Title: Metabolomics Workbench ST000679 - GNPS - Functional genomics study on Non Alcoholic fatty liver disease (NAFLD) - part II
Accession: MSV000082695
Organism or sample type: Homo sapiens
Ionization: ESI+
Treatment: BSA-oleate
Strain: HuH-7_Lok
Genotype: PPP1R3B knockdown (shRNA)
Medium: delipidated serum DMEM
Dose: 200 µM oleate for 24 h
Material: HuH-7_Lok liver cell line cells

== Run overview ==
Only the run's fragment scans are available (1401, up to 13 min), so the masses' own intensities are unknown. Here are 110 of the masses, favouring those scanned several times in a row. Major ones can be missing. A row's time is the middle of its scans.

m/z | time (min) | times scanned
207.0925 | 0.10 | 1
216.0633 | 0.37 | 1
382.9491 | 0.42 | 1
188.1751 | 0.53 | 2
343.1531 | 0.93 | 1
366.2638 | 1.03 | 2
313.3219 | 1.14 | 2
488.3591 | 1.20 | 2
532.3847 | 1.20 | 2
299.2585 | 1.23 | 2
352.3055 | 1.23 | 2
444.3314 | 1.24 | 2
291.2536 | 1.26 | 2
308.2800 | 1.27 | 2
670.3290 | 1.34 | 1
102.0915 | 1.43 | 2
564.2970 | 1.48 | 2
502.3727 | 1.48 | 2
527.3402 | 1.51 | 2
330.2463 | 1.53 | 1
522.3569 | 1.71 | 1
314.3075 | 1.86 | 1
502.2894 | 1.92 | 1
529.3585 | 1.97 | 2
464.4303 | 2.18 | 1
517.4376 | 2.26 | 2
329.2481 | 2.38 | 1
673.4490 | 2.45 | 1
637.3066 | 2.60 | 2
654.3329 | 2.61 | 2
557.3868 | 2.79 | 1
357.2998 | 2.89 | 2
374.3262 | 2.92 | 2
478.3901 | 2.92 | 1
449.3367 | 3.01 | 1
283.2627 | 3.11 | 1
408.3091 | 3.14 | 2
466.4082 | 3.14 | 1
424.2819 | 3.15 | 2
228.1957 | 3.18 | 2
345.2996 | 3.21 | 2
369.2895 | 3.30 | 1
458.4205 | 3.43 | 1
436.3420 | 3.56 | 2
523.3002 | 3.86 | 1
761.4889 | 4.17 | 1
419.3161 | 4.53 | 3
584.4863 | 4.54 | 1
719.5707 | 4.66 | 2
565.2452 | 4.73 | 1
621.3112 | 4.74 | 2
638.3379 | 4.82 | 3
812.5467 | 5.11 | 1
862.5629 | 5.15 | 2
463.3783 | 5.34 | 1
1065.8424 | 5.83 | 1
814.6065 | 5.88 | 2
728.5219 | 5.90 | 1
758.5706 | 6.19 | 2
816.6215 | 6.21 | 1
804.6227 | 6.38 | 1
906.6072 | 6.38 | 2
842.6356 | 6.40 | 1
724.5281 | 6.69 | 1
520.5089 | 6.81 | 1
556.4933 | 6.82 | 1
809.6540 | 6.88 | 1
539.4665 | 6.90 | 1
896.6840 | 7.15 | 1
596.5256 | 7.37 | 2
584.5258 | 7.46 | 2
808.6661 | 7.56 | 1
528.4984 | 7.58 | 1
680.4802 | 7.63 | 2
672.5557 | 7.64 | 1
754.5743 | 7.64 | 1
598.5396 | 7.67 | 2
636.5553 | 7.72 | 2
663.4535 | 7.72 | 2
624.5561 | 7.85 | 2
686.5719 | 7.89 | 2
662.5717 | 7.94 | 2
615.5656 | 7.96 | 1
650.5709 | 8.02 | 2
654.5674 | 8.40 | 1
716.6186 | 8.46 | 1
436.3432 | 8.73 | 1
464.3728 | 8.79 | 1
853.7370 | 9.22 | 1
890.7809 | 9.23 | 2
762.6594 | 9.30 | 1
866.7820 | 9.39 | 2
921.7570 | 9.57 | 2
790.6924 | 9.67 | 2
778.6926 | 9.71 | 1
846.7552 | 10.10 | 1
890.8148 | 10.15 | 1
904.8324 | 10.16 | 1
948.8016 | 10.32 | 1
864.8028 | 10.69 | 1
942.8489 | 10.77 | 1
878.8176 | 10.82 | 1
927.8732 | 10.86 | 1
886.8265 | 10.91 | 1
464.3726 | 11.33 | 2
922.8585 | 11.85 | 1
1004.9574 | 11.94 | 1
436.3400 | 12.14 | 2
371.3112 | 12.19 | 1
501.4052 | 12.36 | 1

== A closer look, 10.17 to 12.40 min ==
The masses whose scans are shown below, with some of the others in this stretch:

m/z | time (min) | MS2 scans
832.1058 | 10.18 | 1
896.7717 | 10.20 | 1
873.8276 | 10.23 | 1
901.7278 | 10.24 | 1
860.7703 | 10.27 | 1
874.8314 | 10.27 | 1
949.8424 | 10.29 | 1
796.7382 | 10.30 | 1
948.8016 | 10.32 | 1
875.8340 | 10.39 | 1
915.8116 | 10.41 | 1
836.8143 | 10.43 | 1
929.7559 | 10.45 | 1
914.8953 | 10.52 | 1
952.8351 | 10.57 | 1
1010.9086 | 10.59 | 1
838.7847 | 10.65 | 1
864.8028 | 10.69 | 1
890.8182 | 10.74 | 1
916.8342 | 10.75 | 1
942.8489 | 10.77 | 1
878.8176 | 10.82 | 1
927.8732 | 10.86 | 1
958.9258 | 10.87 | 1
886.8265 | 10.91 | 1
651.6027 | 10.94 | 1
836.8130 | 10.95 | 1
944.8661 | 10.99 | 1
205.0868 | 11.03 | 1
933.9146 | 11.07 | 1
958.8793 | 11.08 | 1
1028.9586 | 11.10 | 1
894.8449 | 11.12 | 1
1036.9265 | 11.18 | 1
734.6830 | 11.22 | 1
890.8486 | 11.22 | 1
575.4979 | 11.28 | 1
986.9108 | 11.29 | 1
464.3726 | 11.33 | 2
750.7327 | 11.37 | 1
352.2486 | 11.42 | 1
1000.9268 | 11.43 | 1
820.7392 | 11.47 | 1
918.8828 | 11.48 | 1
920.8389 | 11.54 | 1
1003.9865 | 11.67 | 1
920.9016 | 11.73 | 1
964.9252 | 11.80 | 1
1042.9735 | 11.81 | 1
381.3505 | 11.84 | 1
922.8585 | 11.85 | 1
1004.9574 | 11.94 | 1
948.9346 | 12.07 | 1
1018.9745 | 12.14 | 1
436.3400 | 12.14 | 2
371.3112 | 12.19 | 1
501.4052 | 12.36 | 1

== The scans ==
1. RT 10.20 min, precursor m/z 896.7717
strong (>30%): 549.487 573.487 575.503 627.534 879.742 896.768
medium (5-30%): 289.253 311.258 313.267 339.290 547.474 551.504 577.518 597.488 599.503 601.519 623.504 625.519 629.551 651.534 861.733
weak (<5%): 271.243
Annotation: triacylglycerol; TG 54:6; C57H98O6; [M+NH4]+.

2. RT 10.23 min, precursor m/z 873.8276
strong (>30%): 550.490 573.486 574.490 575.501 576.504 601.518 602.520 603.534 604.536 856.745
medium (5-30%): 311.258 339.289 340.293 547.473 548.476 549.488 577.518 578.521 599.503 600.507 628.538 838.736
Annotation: Fragment formulas: 603.534 C39H71O4+, 575.501 C37H67O4+, 549.488 C35H65O4+. Tentative composition C57H109O5+. Much of the strong signal is not assigned to this ion.

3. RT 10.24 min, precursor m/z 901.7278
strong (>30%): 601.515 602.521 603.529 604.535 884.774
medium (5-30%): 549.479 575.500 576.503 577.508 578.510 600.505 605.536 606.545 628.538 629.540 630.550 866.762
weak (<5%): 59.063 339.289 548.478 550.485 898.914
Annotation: Elutes with scan 1, and together they fit one molecule, C57H98O6, as [M+NH4]+ there and [M+Na]+ here. The ion is then C57H98NaO6+.

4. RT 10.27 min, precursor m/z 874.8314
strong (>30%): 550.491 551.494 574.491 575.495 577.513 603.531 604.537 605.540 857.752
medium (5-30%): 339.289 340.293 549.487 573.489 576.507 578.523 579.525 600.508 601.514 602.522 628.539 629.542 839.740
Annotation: Tentative composition C57H109O5+. The selected precursor is its M+1 isotope peak.

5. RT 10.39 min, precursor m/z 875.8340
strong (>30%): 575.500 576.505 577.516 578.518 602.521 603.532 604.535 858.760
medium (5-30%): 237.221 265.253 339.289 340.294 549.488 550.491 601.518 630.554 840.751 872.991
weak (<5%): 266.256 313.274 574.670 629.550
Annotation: Tentative composition C57H109O5+. The selected precursor is its M+2 isotope peak.

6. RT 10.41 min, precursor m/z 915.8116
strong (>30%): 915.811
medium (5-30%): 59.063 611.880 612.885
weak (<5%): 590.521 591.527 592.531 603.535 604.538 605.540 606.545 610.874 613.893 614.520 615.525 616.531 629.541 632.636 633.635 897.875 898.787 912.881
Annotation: Tentative composition C57H107N2O6+. This ion alone may not settle the call.

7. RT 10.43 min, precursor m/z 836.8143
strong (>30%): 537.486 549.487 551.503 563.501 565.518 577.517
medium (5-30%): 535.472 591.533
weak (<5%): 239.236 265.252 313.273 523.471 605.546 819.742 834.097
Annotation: Fragment formulas: 551.503 C35H67O4+, 537.486 C34H65O4+. Tentative composition C53H106NO5+. Much of the strong signal is not assigned to this ion.

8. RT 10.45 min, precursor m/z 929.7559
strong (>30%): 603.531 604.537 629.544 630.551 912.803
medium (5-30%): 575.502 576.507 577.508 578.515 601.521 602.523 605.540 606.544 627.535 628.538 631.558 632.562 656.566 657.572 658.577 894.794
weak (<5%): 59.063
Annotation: The ion is C59H102NaO6+. This ion alone may not settle the call.

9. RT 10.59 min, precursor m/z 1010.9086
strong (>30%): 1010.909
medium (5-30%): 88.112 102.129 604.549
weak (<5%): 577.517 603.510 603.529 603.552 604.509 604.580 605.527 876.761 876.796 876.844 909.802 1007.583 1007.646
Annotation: Tentative composition C65H120NO6+. This scan alone may not settle the call.

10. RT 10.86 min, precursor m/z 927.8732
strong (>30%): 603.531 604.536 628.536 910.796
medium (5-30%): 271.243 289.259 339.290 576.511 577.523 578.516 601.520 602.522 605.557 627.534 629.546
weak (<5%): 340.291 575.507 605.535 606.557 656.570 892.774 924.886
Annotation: Tentative composition C61H115O5+. This ion alone may not settle the call.

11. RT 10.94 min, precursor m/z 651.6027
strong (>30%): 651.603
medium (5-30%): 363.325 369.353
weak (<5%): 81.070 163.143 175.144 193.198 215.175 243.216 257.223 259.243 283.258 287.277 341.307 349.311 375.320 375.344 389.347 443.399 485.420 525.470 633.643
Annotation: Tentative formulas, best first: C40H79N2O4+ 0.13. Low-mass fragments fit 81.070 C6H9+.

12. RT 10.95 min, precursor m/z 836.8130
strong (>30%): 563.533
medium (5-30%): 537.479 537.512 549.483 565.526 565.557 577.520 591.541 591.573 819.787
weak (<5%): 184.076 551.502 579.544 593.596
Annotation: The ion is C53H106NO5+.

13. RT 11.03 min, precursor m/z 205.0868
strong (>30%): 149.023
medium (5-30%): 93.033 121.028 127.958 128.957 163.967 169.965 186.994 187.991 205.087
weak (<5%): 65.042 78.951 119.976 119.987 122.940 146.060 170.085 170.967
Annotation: Peaks explained: 149.023 C8H5O3+, 121.028 C7H5O2+, 93.033 C6H5O+. Likely Monobutyl phthalate, CCCCOC(=O)c1ccccc1C(=O)O or a close isomer (C12H14O4, [M+H-H2O]+). Likely class: Benzene and substituted derivatives.
Possible structures for C12H14O4 [M+H-H2O]+ (probability): Monobutyl phthalate, CCCCOC(=O)c1ccccc1C(=O)O, p=0.40; something else, p=0.60

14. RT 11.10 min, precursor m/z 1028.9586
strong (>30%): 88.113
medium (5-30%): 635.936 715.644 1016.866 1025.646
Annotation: Tentative composition C66H126NO6+.

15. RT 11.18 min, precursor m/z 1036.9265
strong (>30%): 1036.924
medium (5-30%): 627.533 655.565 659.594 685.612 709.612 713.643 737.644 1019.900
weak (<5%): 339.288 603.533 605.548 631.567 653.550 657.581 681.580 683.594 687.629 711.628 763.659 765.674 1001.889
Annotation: Fragment formulas: 1019.900 C67H119O6+, 737.644 C49H85O4+, 713.643 C47H85O4+, 685.612 C45H81O4+. Tentative composition C67H122NO6+.

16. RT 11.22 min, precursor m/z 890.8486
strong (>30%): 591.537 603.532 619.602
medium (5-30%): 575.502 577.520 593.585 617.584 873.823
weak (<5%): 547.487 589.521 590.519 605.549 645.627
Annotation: Tentative composition C57H110NO5+.

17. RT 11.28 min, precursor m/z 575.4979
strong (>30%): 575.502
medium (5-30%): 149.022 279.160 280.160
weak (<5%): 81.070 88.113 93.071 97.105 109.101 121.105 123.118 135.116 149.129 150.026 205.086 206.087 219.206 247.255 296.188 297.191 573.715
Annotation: Low-mass fragments fit 135.116 C10H15+, 123.118 C9H15+, 109.101 C8H13+, 81.070 C6H9+.

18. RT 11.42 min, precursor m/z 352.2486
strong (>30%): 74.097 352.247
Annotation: Tentative composition C20H34NO4+.

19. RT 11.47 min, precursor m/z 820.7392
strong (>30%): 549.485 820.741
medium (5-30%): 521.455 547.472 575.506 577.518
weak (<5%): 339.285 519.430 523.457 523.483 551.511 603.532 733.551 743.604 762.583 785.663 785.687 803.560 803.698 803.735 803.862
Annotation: Fragments: 549.485 C35H65O4+, 521.455 C33H61O4+. [M+NH4]+ of TG 48:2, C51H94O6 (rule-based lipid annotation).

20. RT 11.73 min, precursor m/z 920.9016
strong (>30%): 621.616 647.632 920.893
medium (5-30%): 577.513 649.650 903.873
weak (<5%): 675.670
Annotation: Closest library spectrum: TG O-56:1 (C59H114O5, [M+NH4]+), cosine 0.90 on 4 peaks; too weak to name it. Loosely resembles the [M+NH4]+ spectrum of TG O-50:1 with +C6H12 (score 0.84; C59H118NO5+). Precursor loses NH3 to 903.873.

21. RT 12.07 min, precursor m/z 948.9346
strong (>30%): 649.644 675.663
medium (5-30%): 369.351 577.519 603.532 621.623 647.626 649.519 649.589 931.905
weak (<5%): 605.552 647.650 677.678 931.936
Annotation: Tentative composition C61H122NO5+.

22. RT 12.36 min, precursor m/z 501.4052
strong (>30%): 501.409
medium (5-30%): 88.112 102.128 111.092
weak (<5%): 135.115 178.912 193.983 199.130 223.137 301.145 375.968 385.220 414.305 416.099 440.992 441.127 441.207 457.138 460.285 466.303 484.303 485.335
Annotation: Tentative formulas, best first: C31H53N2O3+ 0.13. Low-mass fragments fit 111.092 C6H11N2+, 102.128 C6H16N+, 88.112 C5H14N+.

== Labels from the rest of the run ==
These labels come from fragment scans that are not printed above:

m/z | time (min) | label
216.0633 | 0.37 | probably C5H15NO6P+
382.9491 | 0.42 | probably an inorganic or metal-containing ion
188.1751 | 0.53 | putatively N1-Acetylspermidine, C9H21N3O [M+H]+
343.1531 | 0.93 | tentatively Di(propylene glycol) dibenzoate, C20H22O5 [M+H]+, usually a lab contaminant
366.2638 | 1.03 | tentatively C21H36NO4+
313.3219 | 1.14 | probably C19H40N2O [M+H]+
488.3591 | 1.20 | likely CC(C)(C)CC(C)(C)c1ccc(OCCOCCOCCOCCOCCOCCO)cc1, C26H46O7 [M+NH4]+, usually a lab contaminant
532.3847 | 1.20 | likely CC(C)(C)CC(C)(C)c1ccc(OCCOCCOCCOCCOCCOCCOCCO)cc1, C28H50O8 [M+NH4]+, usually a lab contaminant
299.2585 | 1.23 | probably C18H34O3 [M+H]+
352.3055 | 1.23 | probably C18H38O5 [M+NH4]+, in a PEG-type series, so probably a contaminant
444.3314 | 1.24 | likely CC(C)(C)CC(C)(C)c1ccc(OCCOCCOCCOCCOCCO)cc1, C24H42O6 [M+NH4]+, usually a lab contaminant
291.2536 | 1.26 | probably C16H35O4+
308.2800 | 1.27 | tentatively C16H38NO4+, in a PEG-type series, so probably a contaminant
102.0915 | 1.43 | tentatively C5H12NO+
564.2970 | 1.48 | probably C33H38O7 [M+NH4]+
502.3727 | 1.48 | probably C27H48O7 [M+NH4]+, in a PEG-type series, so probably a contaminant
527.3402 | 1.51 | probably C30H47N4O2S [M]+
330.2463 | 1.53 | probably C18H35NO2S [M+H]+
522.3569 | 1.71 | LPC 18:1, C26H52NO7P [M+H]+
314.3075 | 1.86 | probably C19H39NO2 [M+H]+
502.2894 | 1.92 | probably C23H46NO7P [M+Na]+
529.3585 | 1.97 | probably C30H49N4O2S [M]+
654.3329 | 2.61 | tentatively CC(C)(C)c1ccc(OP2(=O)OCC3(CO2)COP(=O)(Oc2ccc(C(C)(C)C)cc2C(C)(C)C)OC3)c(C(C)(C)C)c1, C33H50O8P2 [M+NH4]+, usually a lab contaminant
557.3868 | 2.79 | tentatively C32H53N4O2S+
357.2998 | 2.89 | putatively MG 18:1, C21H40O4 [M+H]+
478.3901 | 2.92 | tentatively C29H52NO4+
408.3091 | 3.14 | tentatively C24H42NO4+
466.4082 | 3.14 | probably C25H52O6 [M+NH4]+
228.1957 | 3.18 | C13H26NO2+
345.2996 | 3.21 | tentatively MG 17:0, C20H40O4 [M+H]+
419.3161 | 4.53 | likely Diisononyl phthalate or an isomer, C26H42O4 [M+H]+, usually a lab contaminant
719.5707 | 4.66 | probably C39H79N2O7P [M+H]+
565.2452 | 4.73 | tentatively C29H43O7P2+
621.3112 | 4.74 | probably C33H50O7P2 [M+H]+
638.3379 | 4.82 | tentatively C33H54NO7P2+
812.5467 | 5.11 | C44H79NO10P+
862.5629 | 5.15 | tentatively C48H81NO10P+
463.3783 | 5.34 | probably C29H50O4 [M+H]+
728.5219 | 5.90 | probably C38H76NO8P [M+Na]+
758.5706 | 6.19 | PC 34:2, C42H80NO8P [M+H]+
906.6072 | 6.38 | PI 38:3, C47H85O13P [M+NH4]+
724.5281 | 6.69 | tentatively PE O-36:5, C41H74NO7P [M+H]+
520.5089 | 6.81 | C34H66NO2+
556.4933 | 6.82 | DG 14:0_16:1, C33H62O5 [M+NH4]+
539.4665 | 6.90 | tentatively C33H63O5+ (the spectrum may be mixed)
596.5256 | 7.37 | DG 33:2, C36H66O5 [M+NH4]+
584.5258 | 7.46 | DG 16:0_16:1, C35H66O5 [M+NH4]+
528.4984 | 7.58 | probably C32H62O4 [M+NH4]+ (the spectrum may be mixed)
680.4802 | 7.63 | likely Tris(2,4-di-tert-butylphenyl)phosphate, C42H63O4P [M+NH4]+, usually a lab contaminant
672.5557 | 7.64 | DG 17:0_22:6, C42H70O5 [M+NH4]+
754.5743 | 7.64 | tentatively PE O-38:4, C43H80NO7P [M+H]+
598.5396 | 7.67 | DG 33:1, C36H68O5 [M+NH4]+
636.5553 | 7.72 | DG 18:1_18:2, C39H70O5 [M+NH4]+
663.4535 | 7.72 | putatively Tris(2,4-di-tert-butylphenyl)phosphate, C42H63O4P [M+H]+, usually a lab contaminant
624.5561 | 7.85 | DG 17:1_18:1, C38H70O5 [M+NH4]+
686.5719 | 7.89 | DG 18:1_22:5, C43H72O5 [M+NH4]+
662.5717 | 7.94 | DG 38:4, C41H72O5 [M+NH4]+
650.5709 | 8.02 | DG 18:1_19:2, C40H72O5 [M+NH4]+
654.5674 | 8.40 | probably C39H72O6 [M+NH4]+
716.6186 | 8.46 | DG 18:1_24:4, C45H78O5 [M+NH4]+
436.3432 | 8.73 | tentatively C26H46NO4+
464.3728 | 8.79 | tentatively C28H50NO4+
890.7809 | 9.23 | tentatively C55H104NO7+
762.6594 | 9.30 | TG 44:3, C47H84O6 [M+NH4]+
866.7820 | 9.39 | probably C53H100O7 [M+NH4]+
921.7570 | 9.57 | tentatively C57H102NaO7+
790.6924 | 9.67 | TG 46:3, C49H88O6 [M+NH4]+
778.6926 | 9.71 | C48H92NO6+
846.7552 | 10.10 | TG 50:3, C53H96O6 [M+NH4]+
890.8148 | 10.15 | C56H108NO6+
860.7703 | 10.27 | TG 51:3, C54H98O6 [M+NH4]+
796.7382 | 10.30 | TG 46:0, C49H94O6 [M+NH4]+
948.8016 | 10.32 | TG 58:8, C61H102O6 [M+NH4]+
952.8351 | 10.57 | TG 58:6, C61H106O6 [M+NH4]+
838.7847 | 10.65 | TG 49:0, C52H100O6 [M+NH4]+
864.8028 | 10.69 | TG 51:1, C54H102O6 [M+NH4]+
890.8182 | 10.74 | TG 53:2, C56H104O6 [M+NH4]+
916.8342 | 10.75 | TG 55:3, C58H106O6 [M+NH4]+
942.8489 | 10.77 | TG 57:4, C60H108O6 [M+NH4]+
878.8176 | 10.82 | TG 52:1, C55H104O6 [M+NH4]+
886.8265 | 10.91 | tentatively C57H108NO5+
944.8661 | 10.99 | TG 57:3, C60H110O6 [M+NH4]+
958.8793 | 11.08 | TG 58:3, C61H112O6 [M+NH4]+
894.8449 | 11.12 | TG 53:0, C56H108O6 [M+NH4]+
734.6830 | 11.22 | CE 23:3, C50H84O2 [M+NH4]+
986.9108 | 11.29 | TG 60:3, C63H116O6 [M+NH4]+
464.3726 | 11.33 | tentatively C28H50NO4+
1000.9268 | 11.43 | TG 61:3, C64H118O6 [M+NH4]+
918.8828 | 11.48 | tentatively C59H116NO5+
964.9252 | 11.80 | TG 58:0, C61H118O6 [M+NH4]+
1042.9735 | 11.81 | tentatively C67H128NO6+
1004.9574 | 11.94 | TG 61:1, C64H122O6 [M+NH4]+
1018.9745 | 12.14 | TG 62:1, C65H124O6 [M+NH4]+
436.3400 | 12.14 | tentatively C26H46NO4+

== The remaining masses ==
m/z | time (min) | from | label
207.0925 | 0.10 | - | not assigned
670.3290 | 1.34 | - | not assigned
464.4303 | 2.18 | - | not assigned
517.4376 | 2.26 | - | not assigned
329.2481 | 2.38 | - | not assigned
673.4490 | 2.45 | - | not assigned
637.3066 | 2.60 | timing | probably [M+H]+ of the molecule that gives 654.3329 (C33H50O8P2), usually a lab contaminant
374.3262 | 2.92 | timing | probably [M+NH4]+ of the molecule that gives 357.2998 (putatively MG 18:1)
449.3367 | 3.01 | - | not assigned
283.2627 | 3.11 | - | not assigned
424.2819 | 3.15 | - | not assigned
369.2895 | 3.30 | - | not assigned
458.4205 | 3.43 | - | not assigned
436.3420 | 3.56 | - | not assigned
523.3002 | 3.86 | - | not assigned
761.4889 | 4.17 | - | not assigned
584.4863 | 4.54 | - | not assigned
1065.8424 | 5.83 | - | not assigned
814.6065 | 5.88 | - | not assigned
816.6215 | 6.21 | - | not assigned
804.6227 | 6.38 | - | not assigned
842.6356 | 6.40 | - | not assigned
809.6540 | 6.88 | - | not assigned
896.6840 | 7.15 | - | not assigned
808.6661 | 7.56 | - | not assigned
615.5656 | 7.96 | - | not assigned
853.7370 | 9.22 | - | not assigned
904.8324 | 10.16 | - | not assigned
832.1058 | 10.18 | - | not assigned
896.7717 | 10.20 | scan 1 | TG 54:6, C57H98O6 [M+NH4]+
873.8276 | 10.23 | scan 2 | tentatively C57H109O5+ (the spectrum may be mixed)
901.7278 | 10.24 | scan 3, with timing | probably [M+Na]+ of the molecule that gives 896.7717 (TG 54:6)
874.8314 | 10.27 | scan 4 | perhaps an isotope peak of C57H109O5+
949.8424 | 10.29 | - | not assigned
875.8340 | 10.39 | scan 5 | perhaps an isotope peak of C57H109O5+
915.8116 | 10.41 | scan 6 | tentatively C57H107N2O6+
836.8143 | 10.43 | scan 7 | tentatively C53H106NO5+ (the spectrum may be mixed)
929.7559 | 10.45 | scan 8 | probably C59H102NaO6+
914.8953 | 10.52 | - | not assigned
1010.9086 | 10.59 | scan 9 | tentatively C65H120NO6+
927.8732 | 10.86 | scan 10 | tentatively C61H115O5+
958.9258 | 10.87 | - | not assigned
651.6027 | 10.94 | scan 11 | not assigned
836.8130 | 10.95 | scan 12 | probably C53H106NO5+
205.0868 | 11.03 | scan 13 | likely Monobutyl phthalate or an isomer, C12H14O4 [M+H-H2O]+, usually a lab contaminant
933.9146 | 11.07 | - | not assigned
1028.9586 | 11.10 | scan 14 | tentatively C66H126NO6+
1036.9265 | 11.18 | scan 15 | tentatively C67H122NO6+
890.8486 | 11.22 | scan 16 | perhaps an isotope peak of C57H110NO5+
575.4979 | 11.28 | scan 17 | not assigned
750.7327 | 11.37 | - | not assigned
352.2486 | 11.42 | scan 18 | tentatively C20H34NO4+
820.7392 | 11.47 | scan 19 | TG 48:2, C51H94O6 [M+NH4]+
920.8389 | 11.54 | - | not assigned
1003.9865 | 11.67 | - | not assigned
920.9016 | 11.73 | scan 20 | not assigned
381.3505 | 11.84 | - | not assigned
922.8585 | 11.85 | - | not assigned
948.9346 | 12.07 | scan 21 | tentatively C61H122NO5+
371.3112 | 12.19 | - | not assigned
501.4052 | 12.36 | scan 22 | not assigned

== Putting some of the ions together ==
- At 2.61 min, 2 masses probably come from one molecule, tentatively CC(C)(C)c1ccc(OP2(=O)OCC3(CO2)COP(=O)(Oc2ccc(C(C)(C)C)cc2C(C)(C)C)OC3)c(C(C)(C)C)c1 (C33H50O8P2), usually a lab contaminant: 654.3329 [M+NH4]+ and 637.3066 [M+H]+.
- At 2.89 min, 2 masses probably come from one molecule, putatively MG 18:1 (C21H40O4): 357.2998 [M+H]+ and 374.3262 [M+NH4]+.
- At 10.20 min, 2 masses probably come from one molecule, TG 54:6 (C57H98O6): 896.7717 [M+NH4]+ and 901.7278 [M+Na]+.